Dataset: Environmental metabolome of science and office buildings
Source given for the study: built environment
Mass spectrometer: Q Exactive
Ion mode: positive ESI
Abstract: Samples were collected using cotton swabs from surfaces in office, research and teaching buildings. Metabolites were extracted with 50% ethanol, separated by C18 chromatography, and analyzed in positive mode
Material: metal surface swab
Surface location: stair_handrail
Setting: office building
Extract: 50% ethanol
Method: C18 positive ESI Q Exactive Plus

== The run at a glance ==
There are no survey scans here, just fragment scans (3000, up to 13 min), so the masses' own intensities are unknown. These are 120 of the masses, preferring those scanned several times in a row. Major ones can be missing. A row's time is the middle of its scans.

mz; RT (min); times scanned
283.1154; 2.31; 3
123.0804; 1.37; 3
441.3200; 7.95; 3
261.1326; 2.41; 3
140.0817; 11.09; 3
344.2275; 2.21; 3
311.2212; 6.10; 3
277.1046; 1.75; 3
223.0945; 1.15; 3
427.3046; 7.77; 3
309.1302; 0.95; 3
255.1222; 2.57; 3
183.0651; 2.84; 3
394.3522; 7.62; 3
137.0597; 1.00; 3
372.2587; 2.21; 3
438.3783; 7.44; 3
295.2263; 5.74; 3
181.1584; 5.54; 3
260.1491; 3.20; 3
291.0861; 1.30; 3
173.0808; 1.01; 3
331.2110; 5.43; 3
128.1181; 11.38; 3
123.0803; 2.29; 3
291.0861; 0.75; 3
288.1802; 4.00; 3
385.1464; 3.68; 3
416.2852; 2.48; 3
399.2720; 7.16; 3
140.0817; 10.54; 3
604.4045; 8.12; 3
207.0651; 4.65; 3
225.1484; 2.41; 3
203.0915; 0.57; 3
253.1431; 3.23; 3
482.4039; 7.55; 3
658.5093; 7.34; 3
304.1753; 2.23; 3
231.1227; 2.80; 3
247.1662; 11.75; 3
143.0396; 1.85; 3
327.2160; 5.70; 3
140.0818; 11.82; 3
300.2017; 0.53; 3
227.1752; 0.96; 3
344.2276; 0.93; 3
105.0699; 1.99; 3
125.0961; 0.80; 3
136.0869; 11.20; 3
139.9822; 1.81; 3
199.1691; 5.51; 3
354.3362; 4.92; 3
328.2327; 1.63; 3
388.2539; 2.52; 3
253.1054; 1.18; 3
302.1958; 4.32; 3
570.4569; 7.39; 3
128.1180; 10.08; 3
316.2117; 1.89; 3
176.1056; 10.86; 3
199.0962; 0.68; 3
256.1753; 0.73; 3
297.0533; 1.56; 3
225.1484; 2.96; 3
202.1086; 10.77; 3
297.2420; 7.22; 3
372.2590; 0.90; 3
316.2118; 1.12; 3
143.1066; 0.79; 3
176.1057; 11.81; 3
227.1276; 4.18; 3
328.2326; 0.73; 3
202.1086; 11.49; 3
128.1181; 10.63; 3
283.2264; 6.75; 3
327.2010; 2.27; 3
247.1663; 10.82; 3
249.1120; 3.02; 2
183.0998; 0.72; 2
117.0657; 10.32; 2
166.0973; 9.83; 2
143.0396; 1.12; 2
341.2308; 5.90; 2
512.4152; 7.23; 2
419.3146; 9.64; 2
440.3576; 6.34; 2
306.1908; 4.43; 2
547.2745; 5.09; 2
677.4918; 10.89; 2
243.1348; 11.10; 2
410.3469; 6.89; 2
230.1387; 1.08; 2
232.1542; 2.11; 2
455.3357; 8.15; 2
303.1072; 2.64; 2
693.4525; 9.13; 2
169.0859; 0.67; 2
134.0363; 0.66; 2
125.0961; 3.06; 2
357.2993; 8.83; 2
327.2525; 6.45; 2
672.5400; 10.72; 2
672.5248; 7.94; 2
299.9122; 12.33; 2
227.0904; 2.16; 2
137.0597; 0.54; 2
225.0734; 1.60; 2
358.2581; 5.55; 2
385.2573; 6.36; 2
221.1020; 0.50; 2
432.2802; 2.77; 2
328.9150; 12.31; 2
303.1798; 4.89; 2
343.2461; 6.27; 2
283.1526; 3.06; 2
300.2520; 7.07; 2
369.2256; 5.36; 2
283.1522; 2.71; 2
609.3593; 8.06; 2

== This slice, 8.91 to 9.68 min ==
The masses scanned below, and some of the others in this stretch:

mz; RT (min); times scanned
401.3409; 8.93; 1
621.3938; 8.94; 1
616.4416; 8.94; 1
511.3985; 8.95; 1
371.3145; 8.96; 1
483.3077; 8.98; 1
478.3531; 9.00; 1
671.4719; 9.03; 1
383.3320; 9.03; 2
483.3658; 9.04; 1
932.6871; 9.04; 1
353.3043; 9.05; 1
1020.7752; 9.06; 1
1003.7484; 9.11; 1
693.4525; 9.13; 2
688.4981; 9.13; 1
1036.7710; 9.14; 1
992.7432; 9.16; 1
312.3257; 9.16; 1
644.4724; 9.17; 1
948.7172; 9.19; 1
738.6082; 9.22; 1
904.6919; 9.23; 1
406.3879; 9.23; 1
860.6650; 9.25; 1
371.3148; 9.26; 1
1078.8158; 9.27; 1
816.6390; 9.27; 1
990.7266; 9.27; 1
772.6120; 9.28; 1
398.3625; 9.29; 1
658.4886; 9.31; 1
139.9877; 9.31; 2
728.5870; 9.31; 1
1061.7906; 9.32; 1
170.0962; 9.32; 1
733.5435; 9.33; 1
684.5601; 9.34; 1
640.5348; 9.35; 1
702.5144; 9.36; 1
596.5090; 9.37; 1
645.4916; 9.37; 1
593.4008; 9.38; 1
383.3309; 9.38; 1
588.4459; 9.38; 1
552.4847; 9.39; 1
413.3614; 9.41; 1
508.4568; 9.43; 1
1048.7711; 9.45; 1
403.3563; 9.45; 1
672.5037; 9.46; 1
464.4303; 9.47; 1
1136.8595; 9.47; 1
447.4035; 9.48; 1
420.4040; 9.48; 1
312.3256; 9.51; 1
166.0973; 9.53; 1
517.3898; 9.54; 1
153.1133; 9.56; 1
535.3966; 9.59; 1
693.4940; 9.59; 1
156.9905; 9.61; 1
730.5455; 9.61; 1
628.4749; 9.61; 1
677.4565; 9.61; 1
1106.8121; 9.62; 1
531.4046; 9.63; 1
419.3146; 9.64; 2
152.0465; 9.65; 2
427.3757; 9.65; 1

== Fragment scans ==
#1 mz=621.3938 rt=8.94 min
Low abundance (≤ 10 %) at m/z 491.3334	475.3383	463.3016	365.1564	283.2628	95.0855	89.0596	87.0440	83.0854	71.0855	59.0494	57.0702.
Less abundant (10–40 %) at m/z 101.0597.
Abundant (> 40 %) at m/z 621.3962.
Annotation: Tentative composition C33H58NaO9+.
Annotated peaks:
- 57.0702: C4H9+
- 59.0494: C3H7O+
- 71.0855: C5H11+
- 83.0854: C6H11+
- 87.0440: C4H7O2+
- 95.0855: C7H11+
- 101.0597: C5H9O2+
- 283.2628: C18H35O2+
- 365.1564: C17H26NaO7+
- 463.3016: C25H44NaO6+
- 475.3383: C27H48NaO5+
- 491.3334: C27H48NaO6+
- 621.3962: C33H58NaO9+ (precursor)

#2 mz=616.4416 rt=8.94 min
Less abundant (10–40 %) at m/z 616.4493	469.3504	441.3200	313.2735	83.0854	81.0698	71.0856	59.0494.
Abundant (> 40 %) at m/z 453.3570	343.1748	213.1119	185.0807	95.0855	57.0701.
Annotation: Tentative composition C33H62NO9+.
Annotated peaks:
- 57.0701: C4H9+
- 59.0494: C3H7O+
- 71.0856: C5H11+
- 81.0698: C6H9+
- 83.0854: C6H11+
- 95.0855: C7H11+
- 185.0807: C9H13O4+
- 213.1119: C11H17O4+
- 313.2735: C19H37O3+
- 343.1748: C17H27O7+
- 441.3200: C25H45O6+
- 453.3570: C27H49O5+
- 469.3504: C27H49O6+

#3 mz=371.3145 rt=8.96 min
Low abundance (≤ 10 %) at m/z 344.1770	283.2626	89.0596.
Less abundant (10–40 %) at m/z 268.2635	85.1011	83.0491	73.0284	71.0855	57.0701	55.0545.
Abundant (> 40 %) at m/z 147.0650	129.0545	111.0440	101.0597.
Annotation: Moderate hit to Di(2-ethylhexyl) adipate, CCCCC(CC)COC(=O)CCCCC(=O)OCC(CC)CCCC; C22H42O4 as [M+H]+. The formula is firmer than the structure.
Annotated peaks:
- 55.0545: C4H7+
- 57.0701: C4H9+
- 71.0855: C5H11+
- 83.0491: C5H7O+
- 101.0597: C5H9O2+
- 111.0440: C6H7O2+
- 129.0545: C6H9O3+
- 147.0650: C6H11O4+

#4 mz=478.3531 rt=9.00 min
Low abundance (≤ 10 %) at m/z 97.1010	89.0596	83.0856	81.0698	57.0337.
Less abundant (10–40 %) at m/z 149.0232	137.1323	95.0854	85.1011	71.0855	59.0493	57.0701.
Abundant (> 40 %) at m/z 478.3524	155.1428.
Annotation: Tentative composition C28H48NO5+. A better scan would help confirm this. Estimated probability 0.76.
Annotated peaks:
- 57.0337: C3H5O+
- 57.0701: C4H9+
- 59.0493: C3H7O+
- 71.0855: C5H11+
- 81.0698: C6H9+
- 83.0856: C6H11+
- 85.1011: C6H13+
- 95.0854: C7H11+
- 97.1010: C7H13+
- 137.1323: C10H17+
- 149.0232: C8H5O3+
- 155.1428: C10H19O+
- 478.3524: C28H48NO5+ (precursor)

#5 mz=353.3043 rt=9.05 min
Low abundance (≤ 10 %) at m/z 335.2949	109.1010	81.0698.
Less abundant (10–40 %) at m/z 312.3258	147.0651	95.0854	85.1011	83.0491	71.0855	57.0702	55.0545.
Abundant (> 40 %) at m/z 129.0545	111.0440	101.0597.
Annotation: Ion formula C22H41O3+; adduct and structure open. Estimated probability 0.97.
Annotated peaks:
- 55.0545: C4H7+
- 57.0702: C4H9+
- 71.0855: C5H11+
- 81.0698: C6H9+
- 83.0491: C5H7O+
- 85.1011: C6H13+
- 95.0854: C7H11+
- 101.0597: C5H9O2+
- 109.1010: C8H13+
- 111.0440: C6H7O2+
- 129.0545: C6H9O3+
- 335.2949: C22H39O2+ (H2O lost)

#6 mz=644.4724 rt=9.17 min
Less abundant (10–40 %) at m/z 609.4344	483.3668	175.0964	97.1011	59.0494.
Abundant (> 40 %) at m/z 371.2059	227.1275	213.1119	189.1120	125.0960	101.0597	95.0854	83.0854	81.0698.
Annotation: Tentative composition C35H66NO9+.
Annotated peaks:
- 59.0494: C3H7O+
- 81.0698: C6H9+
- 83.0854: C6H11+
- 95.0854: C7H11+
- 97.1011: C7H13+
- 101.0597: C5H9O2+
- 125.0960: C8H13O+
- 175.0964: C8H15O4+
- 189.1120: C9H17O4+
- 213.1119: C11H17O4+
- 227.1275: C12H19O4+
- 371.2059: C19H31O7+
- 483.3668: C28H51O6+
- 609.4344: C35H61O8+ (H2O + NH3 lost)

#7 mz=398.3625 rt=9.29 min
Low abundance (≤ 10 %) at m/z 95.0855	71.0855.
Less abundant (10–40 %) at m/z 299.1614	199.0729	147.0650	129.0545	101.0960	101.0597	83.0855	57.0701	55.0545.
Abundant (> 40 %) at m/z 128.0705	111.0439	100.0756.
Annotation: C24H48NO3+; most likely C24H47NO3 as [M+H]+. No structure assigned. Estimated probability 0.84.
Annotated peaks:
- 55.0545: C4H7+
- 57.0701: C4H9+
- 71.0855: C5H11+
- 83.0855: C6H11+
- 95.0855: C7H11+
- 100.0756: C5H10NO+
- 101.0597: C5H9O2+
- 101.0960: C6H13O+
- 111.0439: C6H7O2+
- 128.0705: C6H10NO2+
- 129.0545: C6H9O3+
Ranked candidates for C24H47NO3 [M+H]+:
- 0.16 6-(octadecylamino)-6-oxohexanoic acid, CCCCCCCCCCCCCCCCCCNC(=O)CCCCC(=O)O
- 0.10 octadecyl 6-amino-6-oxohexanoate, CCCCCCCCCCCCCCCCCCOC(=O)CCCCC(N)=O
- 0.74 not listed

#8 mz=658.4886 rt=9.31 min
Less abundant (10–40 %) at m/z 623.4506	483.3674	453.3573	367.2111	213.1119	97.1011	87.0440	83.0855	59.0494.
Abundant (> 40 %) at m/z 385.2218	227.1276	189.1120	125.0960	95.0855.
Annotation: Tentative composition C36H68NO9+.
Annotated peaks:
- 59.0494: C3H7O+
- 83.0855: C6H11+
- 87.0440: C4H7O2+
- 95.0855: C7H11+
- 97.1011: C7H13+
- 125.0960: C8H13O+
- 189.1120: C9H17O4+
- 213.1119: C11H17O4+
- 227.1276: C12H19O4+
- 385.2218: C20H33O7+
- 453.3573: C27H49O5+
- 483.3674: C28H51O6+
- 623.4506: C36H63O8+ (H2O + NH3 lost)

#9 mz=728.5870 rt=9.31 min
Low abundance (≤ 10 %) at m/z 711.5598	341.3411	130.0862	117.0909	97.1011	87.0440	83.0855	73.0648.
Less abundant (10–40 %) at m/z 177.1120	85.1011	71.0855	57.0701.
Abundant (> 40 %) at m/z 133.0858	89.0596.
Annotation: [M+NH4]+ of C38H78O11; a weak lead is CCCCCCCCCCCCCCCCCCOCCOCCOCCOCCOCCOCCOCCOCCOCCOCCO or something close to it. Estimated probability 0.68. Class: Organooxygen compounds.
Annotated peaks:
- 57.0701: C4H9+
- 71.0855: C5H11+
- 73.0648: C4H9O+
- 83.0855: C6H11+
- 85.1011: C6H13+
- 87.0440: C4H7O2+
- 97.1011: C7H13+
- 117.0909: C6H13O2+
- 341.3411: C22H45O2+
- 711.5598: C38H79O11+ (NH3 lost)

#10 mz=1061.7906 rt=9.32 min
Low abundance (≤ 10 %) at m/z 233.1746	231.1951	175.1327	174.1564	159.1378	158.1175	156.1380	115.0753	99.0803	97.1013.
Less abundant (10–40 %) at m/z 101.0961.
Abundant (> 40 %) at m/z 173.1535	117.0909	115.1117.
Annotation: Small ions: 173.1535 C10H21O2+, 156.1380 C9H18NO+, 117.0909 C6H13O2+, 115.1117 C7H15O+, 115.0753 C6H11O2+, 101.0961 C6H13O+. No confident formula. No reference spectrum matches.

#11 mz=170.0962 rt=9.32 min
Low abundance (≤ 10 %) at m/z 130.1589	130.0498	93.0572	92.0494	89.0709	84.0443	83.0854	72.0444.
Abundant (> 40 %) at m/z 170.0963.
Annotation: Ion formula C12H12N+; adduct and structure open.

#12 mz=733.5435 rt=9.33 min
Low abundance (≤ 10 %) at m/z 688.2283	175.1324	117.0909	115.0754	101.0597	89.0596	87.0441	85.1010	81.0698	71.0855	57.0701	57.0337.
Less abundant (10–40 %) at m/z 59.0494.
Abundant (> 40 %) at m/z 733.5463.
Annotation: Elutes with scan 9, and together they fit one molecule, C38H78O11, as [M+NH4]+ there and [M+Na]+ here. Without that clue: Small ions: 117.0909 C6H13O2+, 115.0754 C6H11O2+, 101.0597 C5H9O2+, 89.0596 C4H9O2+, 87.0441 C4H7O2+, 85.1010 C6H13+, 81.0698 C6H9+, 71.0855 C5H11+, 59.0494 C3H7O+, 57.0701 C4H9+, 57.0337 C3H5O+. Often a marker: 89.0596 (polyethylene glycol unit); isomers are possible. Tentative formulas, best first: C40H77O11+ 0.30. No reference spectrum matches.

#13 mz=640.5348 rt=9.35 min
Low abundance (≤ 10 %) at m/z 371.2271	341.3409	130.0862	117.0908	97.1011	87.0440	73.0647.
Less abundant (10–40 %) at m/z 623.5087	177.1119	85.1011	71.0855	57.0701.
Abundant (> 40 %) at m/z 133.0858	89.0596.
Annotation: [M+NH4]+ of C34H70O9; a weak lead is CCCCCCCCCCCCCCCCCCOCCOCCOCCOCCOCCOCCOCCOCCO or something close to it. Estimated probability 0.60. Class: Organooxygen compounds.
Annotated peaks:
- 57.0701: C4H9+
- 71.0855: C5H11+
- 73.0647: C4H9O+
- 85.1011: C6H13+
- 87.0440: C4H7O2+
- 97.1011: C7H13+
- 117.0908: C6H13O2+
- 341.3409: C22H45O2+
- 371.2271: C16H35O9+
- 623.5087: C34H71O9+ (NH3 lost)

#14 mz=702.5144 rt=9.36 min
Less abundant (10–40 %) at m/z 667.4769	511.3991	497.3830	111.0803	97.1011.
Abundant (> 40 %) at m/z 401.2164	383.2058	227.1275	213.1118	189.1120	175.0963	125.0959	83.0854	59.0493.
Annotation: Tentative composition C38H72NO10+.
Annotated peaks:
- 59.0493: C3H7O+
- 83.0854: C6H11+
- 97.1011: C7H13+
- 111.0803: C7H11O+
- 125.0959: C8H13O+
- 175.0963: C8H15O4+
- 189.1120: C9H17O4+
- 213.1118: C11H17O4+
- 227.1275: C12H19O4+
- 383.2058: C20H31O7+
- 401.2164: C20H33O8+
- 497.3830: C29H53O6+
- 511.3991: C30H55O6+
- 667.4769: C38H67O9+ (H2O + NH3 lost)

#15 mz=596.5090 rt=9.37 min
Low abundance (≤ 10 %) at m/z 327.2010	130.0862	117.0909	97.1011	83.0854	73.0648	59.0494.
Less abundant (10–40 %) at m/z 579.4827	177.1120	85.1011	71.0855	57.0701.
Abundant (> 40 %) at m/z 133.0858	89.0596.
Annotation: [M+NH4]+ of C32H66O8; a weak lead is CCCCCCCCCCCCCCCCCCOCCOCCOCCOCCOCCOCCOCCO or something close to it. Estimated probability 0.51. Class: Organooxygen compounds.
Annotated peaks:
- 57.0701: C4H9+
- 59.0494: C3H7O+
- 71.0855: C5H11+
- 73.0648: C4H9O+
- 83.0854: C6H11+
- 85.1011: C6H13+
- 97.1011: C7H13+
- 117.0909: C6H13O2+
- 327.2010: C14H31O8+
- 579.4827: C32H67O8+ (NH3 lost)

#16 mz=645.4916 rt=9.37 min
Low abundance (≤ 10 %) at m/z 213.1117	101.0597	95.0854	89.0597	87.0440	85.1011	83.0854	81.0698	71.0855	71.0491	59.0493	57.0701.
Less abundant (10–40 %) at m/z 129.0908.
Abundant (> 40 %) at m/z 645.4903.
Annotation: Comes out with scan 13, and the two masses fit one molecule, C34H70O9, as [M+NH4]+ there and [M+Na]+ here. Without that clue: [M+Na]+ of C34H70O9; a weak lead is CCCCCCCCCCCCCOCC(C)OCC(C)OCC(C)OCC(C)OCC(C)OCCOCCOCCO or something close to it. Estimated probability 0.51. Class: Organooxygen compounds. This ion alone may not settle the call.
Annotated peaks:
- 57.0701: C4H9+
- 59.0493: C3H7O+
- 71.0491: C4H7O+
- 71.0855: C5H11+
- 81.0698: C6H9+
- 83.0854: C6H11+
- 85.1011: C6H13+
- 87.0440: C4H7O2+
- 95.0854: C7H11+
- 101.0597: C5H9O2+
- 129.0908: C7H13O2+
- 213.1117: C11H17O4+
- 645.4903: C34H70NaO9+ (precursor)

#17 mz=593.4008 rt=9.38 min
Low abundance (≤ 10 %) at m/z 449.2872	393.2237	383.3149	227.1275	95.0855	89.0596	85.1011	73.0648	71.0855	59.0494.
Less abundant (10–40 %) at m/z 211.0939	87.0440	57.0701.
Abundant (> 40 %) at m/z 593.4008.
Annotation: Tentative composition C32H58NaO8+.
Annotated peaks:
- 57.0701: C4H9+
- 59.0494: C3H7O+
- 71.0855: C5H11+
- 73.0648: C4H9O+
- 85.1011: C6H13+
- 87.0440: C4H7O2+
- 95.0855: C7H11+
- 211.0939: C9H16NaO4+
- 227.1275: C12H19O4+
- 383.3149: C23H43O4+
- 393.2237: C20H34NaO6+
- 449.2872: C24H42NaO6+
- 593.4008: C32H58NaO8+ (precursor)

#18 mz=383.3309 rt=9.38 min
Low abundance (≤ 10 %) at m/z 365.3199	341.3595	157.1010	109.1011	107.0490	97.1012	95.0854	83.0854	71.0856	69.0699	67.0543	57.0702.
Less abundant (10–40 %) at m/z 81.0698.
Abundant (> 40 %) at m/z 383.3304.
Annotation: [M+H]+ of C27H42O; a weak lead is 3,5-cholestadien-7-one, CC(C)CCCC(C)C1CCC2C3C(=O)C=C4C=CCCC4(C)C3CCC12C or something close to it. Estimated probability 0.51.
Annotated peaks:
- 57.0702: C4H9+
- 67.0543: C5H7+
- 69.0699: C5H9+
- 71.0856: C5H11+
- 81.0698: C6H9+
- 83.0854: C6H11+
- 95.0854: C7H11+
- 97.1012: C7H13+
- 107.0490: C7H7O+
- 109.1011: C8H13+
- 157.1010: C12H13+
- 365.3199: C27H41+ (H2O lost)
- 383.3304: C27H43O+ (precursor)
Ranked candidates for C27H42O [M+H]+:
- 0.41 3,5-cholestadien-7-one, CC(C)CCCC(C)C1CCC2C3C(=O)C=C4C=CCCC4(C)C3CCC12C
- 0.20 CC(C)CCCC(C)C1CCC2C3=CC=C4CC(=O)CCC4(C)C3CCC21C
- 0.06 CC(C)CCCC(C)C1CCC2C3=CC(=O)C4CC=CCC4(C)C3CCC21C
- 0.33 not listed

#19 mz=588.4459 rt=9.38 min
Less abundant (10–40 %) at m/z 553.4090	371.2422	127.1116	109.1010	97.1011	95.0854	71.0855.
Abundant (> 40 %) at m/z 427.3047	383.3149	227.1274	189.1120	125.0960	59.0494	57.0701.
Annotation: Tentative composition C32H62NO8+.
Annotated peaks:
- 57.0701: C4H9+
- 59.0494: C3H7O+
- 71.0855: C5H11+
- 95.0854: C7H11+
- 97.1011: C7H13+
- 109.1010: C8H13+
- 125.0960: C8H13O+
- 127.1116: C8H15O+
- 189.1120: C9H17O4+
- 227.1274: C12H19O4+
- 371.2422: C20H35O6+
- 383.3149: C23H43O4+
- 427.3047: C24H43O6+
- 553.4090: C32H57O7+ (H2O + NH3 lost)

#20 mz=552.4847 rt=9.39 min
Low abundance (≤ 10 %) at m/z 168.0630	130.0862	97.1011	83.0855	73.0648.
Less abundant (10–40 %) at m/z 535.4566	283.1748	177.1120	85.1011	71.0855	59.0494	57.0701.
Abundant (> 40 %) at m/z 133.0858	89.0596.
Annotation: [M+NH4]+ of C30H62O7; a weak lead is CCCCCCCCCCCCCCCCCCOCCOCCOCCOCCOCCOCCO or something close to it. Estimated probability 0.66.
Annotated peaks:
- 57.0701: C4H9+
- 59.0494: C3H7O+
- 71.0855: C5H11+
- 73.0648: C4H9O+
- 83.0855: C6H11+
- 85.1011: C6H13+
- 97.1011: C7H13+
- 283.1748: C12H27O7+
- 535.4566: C30H63O7+ (NH3 lost)

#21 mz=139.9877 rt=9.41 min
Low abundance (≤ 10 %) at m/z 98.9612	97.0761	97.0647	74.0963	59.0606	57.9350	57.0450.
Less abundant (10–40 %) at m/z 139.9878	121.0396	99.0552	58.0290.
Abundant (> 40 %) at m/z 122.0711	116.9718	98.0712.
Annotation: No confident formula. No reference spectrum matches.

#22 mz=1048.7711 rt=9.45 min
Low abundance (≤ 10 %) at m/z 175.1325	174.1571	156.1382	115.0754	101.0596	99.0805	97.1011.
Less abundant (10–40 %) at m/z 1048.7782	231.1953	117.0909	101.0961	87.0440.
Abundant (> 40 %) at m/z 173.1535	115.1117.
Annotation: Small ions: 173.1535 C10H21O2+, 156.1382 C9H18NO+, 117.0909 C6H13O2+, 115.1117 C7H15O+, 115.0754 C6H11O2+, 101.0961 C6H13O+, 87.0440 C4H7O2+. No confident formula. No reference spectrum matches.

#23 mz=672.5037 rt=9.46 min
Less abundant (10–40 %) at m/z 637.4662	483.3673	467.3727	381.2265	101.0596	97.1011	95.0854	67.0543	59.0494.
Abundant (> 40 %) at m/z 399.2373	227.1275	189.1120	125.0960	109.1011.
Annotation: Tentative composition C37H70NO9+.
Annotated peaks:
- 59.0494: C3H7O+
- 67.0543: C5H7+
- 95.0854: C7H11+
- 97.1011: C7H13+
- 101.0596: C5H9O2+
- 109.1011: C8H13+
- 125.0960: C8H13O+
- 189.1120: C9H17O4+
- 227.1275: C12H19O4+
- 399.2373: C21H35O7+
- 467.3727: C28H51O5+
- 483.3673: C28H51O6+
- 637.4662: C37H65O8+ (H2O + NH3 lost)

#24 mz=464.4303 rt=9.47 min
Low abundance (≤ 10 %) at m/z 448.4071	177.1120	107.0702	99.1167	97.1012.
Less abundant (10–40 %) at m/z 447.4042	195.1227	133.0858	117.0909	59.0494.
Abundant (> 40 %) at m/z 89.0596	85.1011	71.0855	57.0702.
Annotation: [M+NH4]+ of C26H54O5; a weak lead is 2-[2-[2-(2-octadecoxyethoxy)ethoxy]ethoxy]ethanol, CCCCCCCCCCCCCCCCCCOCCOCCOCCOCCO or something close to it. Estimated probability 0.52. Class: Organooxygen compounds.
Annotated peaks:
- 57.0702: C4H9+
- 59.0494: C3H7O+
- 71.0855: C5H11+
- 85.1011: C6H13+
- 97.1012: C7H13+
- 99.1167: C7H15+
- 107.0702: C4H11O3+
- 117.0909: C6H13O2+
- 195.1227: C8H19O5+
- 447.4042: C26H55O5+ (NH3 lost)
Ranked candidates for C26H54O5 [M+NH4]+:
- 0.42 2-[2-[2-(2-octadecoxyethoxy)ethoxy]ethoxy]ethanol, CCCCCCCCCCCCCCCCCCOCCOCCOCCOCCO
- 0.58 not listed

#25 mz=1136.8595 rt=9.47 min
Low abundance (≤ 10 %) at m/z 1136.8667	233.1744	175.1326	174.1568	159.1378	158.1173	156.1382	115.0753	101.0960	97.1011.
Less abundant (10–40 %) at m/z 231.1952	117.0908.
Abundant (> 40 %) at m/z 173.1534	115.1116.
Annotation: Small ions: 173.1534 C10H21O2+, 117.0908 C6H13O2+, 115.1116 C7H15O+, 115.0753 C6H11O2+, 101.0960 C6H13O+. No confident formula. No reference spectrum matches.

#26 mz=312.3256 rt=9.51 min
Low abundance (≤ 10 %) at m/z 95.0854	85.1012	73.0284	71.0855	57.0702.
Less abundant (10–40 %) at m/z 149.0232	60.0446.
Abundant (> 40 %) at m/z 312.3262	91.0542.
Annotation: C20H42NO+; most likely C20H41NO as [M+H]+. No structure assigned.

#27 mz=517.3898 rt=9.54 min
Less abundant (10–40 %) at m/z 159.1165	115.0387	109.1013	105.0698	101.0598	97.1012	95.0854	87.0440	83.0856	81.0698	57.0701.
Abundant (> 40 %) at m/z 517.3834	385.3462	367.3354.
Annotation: Small ions: 159.1165 C12H15+, 115.0387 C5H7O3+, 109.1013 C8H13+, 105.0698 C8H9+, 101.0598 C5H9O2+, 97.1012 C7H13+, 95.0854 C7H11+, 87.0440 C4H7O2+, 83.0856 C6H11+, 81.0698 C6H9+, 57.0701 C4H9+. Tentative formulas, best first: C32H53O5+ 0.42. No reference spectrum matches.

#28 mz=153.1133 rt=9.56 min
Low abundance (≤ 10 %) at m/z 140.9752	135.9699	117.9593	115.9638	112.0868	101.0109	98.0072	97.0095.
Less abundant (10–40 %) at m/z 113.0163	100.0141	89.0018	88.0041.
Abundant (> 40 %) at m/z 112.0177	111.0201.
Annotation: Ion formula C7H13N4+; adduct and structure open. A better scan would help confirm this. Much of the strong signal is not assigned to this ion.

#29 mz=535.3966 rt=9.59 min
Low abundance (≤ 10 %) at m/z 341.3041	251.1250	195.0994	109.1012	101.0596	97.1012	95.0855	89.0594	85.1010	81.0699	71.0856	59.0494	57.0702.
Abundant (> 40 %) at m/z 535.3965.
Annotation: Tentative composition C30H56NaO6+. This ion alone may not settle the call. Estimated probability 0.64.
Annotated peaks:
- 57.0702: C4H9+
- 59.0494: C3H7O+
- 71.0856: C5H11+
- 81.0699: C6H9+
- 85.1010: C6H13+
- 95.0855: C7H11+
- 97.1012: C7H13+
- 101.0596: C5H9O2+
- 109.1012: C8H13+
- 195.0994: C9H16NaO3+
- 251.1250: C12H20NaO4+
- 341.3041: C21H41O3+
- 535.3965: C30H56NaO6+ (precursor)

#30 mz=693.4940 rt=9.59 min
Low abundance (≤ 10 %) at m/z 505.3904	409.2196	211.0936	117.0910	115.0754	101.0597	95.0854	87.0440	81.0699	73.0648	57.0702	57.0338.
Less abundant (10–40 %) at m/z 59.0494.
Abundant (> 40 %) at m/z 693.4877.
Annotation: Tentative composition C38H70NaO9+.
Annotated peaks:
- 57.0338: C3H5O+
- 57.0702: C4H9+
- 59.0494: C3H7O+
- 73.0648: C4H9O+
- 81.0699: C6H9+
- 87.0440: C4H7O2+
- 95.0854: C7H11+
- 101.0597: C5H9O2+
- 115.0754: C6H11O2+
- 117.0910: C6H13O2+
- 211.0936: C9H16NaO4+
- 409.2196: C20H34NaO7+
- 693.4877: C38H70NaO9+ (precursor)

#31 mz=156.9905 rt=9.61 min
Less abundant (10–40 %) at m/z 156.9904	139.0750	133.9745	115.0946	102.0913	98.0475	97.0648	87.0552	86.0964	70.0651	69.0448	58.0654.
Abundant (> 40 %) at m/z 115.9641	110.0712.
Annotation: No confident formula. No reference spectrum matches.

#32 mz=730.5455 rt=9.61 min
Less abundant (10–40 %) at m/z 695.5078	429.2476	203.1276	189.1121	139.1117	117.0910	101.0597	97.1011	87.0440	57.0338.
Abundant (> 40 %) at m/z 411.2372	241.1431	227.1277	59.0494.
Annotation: Losses from the precursor: H2O + NH3 to 695.5078. Tentative formulas, best first: C40H76NO10+ 0.81. Under C40H76NO10+: fragments: 695.5078 C40H71O9+, 429.2476 C22H37O8+, 241.1431 C13H21O4+, 227.1277 C12H19O4+, 203.1276 C10H19O4+, 189.1121 C9H17O4+, 139.1117 C9H15O+, 117.0910 C6H13O2+, 101.0597 C5H9O2+, 97.1011 C7H13+, 87.0440 C4H7O2+, 59.0494 C3H7O+, 57.0338 C3H5O+. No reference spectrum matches.

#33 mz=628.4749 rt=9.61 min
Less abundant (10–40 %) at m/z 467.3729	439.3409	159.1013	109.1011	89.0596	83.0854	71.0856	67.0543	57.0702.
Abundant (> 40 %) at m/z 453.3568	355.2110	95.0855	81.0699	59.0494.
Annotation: Tentative composition C35H66NO8+.
Annotated peaks:
- 57.0702: C4H9+
- 59.0494: C3H7O+
- 67.0543: C5H7+
- 71.0856: C5H11+
- 81.0699: C6H9+
- 83.0854: C6H11+
- 95.0855: C7H11+
- 109.1011: C8H13+
- 159.1013: C8H15O3+
- 355.2110: C19H31O6+
- 439.3409: C26H47O5+
- 453.3568: C27H49O5+
- 467.3729: C28H51O5+

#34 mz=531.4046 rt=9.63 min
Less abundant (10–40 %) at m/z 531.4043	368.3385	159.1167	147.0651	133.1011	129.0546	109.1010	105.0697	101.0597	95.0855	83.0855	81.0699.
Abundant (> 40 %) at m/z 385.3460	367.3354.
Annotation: C33H55O5+; most likely C33H54O5 as [M+H]+. No structure assigned. Estimated probability 0.84.
Annotated peaks:
- 81.0699: C6H9+
- 83.0855: C6H11+
- 95.0855: C7H11+
- 101.0597: C5H9O2+
- 105.0697: C8H9+
- 109.1010: C8H13+
- 129.0546: C6H9O3+
- 133.1011: C10H13+
- 147.0651: C6H11O4+
- 159.1167: C12H15+
- 367.3354: C27H43+
- 385.3460: C27H45O+
- 531.4043: C33H55O5+ (precursor)
Ranked candidates for C33H54O5 [M+H]+:
- 0.13 CC(C)CCCC(C)C1CCC2C3CC4OC45CC(OC(=O)CCCCC(=O)O)CCC5(C)C3CCC12C (in silico)
- 0.05 CC(C)CCCC(C)C1CCC2C3C(O)C=C4CC(OC5C=CC(O)C(CO)O5)CCC4(C)C3CCC12C
- 0.82 not listed

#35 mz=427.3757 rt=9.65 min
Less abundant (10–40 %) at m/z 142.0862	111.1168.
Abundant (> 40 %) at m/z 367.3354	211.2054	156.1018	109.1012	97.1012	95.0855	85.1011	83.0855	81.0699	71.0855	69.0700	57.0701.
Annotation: Small ions: 156.1018 C8H14NO2+, 142.0862 C7H12NO2+, 111.1168 C8H15+, 109.1012 C8H13+, 97.1012 C7H13+, 95.0855 C7H11+, 85.1011 C6H13+, 83.0855 C6H11+, 81.0699 C6H9+, 71.0855 C5H11+, 69.0700 C5H9+, 57.0701 C4H9+. No confident formula. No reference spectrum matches.

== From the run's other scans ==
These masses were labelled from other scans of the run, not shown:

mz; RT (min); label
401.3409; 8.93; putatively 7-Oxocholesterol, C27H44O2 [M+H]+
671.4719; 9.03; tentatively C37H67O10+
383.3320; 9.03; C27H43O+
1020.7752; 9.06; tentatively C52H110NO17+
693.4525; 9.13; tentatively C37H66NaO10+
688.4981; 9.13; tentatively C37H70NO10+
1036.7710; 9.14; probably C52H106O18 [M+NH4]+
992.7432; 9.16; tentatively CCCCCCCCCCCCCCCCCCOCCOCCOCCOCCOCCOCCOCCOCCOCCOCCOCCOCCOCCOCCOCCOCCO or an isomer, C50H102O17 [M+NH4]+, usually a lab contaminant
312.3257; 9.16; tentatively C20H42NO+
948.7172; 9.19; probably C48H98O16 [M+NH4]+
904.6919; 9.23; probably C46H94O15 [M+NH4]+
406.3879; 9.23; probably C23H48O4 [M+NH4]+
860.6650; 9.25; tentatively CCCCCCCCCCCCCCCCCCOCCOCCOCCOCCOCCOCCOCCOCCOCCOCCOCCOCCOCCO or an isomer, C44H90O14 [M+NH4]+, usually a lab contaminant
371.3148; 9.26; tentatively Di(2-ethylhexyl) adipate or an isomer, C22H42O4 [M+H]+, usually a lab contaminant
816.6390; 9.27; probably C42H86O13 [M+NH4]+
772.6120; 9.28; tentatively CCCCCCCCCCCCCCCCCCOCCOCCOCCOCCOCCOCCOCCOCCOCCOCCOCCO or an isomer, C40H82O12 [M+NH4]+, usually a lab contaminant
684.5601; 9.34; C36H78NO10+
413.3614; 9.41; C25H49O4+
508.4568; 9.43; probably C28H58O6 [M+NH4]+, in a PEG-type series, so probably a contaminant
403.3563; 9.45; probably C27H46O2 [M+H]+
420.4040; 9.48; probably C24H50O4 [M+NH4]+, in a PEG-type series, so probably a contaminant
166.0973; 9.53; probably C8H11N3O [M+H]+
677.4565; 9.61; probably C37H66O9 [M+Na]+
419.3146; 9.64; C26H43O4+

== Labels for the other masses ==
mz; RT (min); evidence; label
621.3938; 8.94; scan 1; tentatively C33H58NaO9+
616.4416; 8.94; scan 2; tentatively C33H62NO9+
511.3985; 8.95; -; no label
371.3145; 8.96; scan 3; tentatively Di(2-ethylhexyl) adipate or an isomer, C22H42O4 [M+H]+, usually a lab contaminant
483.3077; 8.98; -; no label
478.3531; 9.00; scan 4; tentatively C28H48NO5+
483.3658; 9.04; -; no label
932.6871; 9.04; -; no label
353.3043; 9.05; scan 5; C22H41O3+
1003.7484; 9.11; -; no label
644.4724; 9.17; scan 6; tentatively C35H66NO9+
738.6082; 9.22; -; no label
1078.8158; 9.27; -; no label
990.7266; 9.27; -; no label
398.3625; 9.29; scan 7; probably C24H47NO3 [M+H]+
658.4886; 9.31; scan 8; tentatively C36H68NO9+
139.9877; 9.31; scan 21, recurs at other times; no label (perhaps background, or a peak's tail)
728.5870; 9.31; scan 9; tentatively CCCCCCCCCCCCCCCCCCOCCOCCOCCOCCOCCOCCOCCOCCOCCOCCO or an isomer, C38H78O11 [M+NH4]+, usually a lab contaminant
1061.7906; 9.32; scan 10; no label
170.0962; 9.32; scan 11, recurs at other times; probably C12H12N+ (perhaps background, or a peak's tail)
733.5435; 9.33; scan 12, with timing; probably [M+Na]+ of the molecule that gives 728.5870 (C38H78O11), usually a lab contaminant
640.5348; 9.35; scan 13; tentatively CCCCCCCCCCCCCCCCCCOCCOCCOCCOCCOCCOCCOCCOCCO or an isomer, C34H70O9 [M+NH4]+, usually a lab contaminant
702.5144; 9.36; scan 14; tentatively C38H72NO10+
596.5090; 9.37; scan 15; tentatively CCCCCCCCCCCCCCCCCCOCCOCCOCCOCCOCCOCCOCCO or an isomer, C32H66O8 [M+NH4]+, usually a lab contaminant
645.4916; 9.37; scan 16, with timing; tentatively CCCCCCCCCCCCCOCC(C)OCC(C)OCC(C)OCC(C)OCC(C)OCCOCCOCCO or an isomer, C34H70O9 [M+Na]+, usually a lab contaminant, though it may just be [M+Na]+ of the molecule that gives 640.5348 (tentatively CCCCCCCCCCCCCCCCCCOCCOCCOCCOCCOCCOCCOCCOCCO or an isomer), usually a lab contaminant
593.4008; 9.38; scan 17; tentatively C32H58NaO8+
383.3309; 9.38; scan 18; tentatively 3,5-cholestadien-7-one or an isomer, C27H42O [M+H]+
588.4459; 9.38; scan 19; tentatively C32H62NO8+
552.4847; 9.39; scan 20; tentatively CCCCCCCCCCCCCCCCCCOCCOCCOCCOCCOCCOCCO or an isomer, C30H62O7 [M+NH4]+, usually a lab contaminant
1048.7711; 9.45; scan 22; no label
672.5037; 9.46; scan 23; tentatively C37H70NO9+
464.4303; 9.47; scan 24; tentatively 2-[2-[2-(2-octadecoxyethoxy)ethoxy]ethoxy]ethanol or an isomer, C26H54O5 [M+NH4]+, usually a lab contaminant
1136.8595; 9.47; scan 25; no label
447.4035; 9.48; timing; probably [M+H]+ of the molecule that gives 464.4303 (C26H54O5), usually a lab contaminant
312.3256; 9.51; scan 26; probably C20H41NO [M+H]+
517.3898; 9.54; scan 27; no label
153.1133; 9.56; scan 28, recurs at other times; probably C7H13N4+ (the spectrum may be mixed) (perhaps background, or a peak's tail)
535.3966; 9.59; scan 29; tentatively C30H56NaO6+
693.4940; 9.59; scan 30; tentatively C38H70NaO9+
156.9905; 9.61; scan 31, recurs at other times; no label (perhaps background, or a peak's tail)
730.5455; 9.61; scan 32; no label
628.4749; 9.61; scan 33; tentatively C35H66NO8+
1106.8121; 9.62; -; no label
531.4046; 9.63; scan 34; probably C33H54O5 [M+H]+
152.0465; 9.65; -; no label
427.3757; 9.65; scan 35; no label

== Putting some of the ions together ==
- At 9.31 min, 2 masses probably come from one molecule, tentatively CCCCCCCCCCCCCCCCCCOCCOCCOCCOCCOCCOCCOCCOCCOCCOCCO or an isomer (C38H78O11), usually a lab contaminant: 728.5870 [M+NH4]+ and 733.5435 [M+Na]+.
- At 9.47 min, 2 masses probably come from one molecule, tentatively 2-[2-[2-(2-octadecoxyethoxy)ethoxy]ethoxy]ethanol or an isomer (C26H54O5), usually a lab contaminant: 464.4303 [M+NH4]+ and 447.4035 [M+H]+.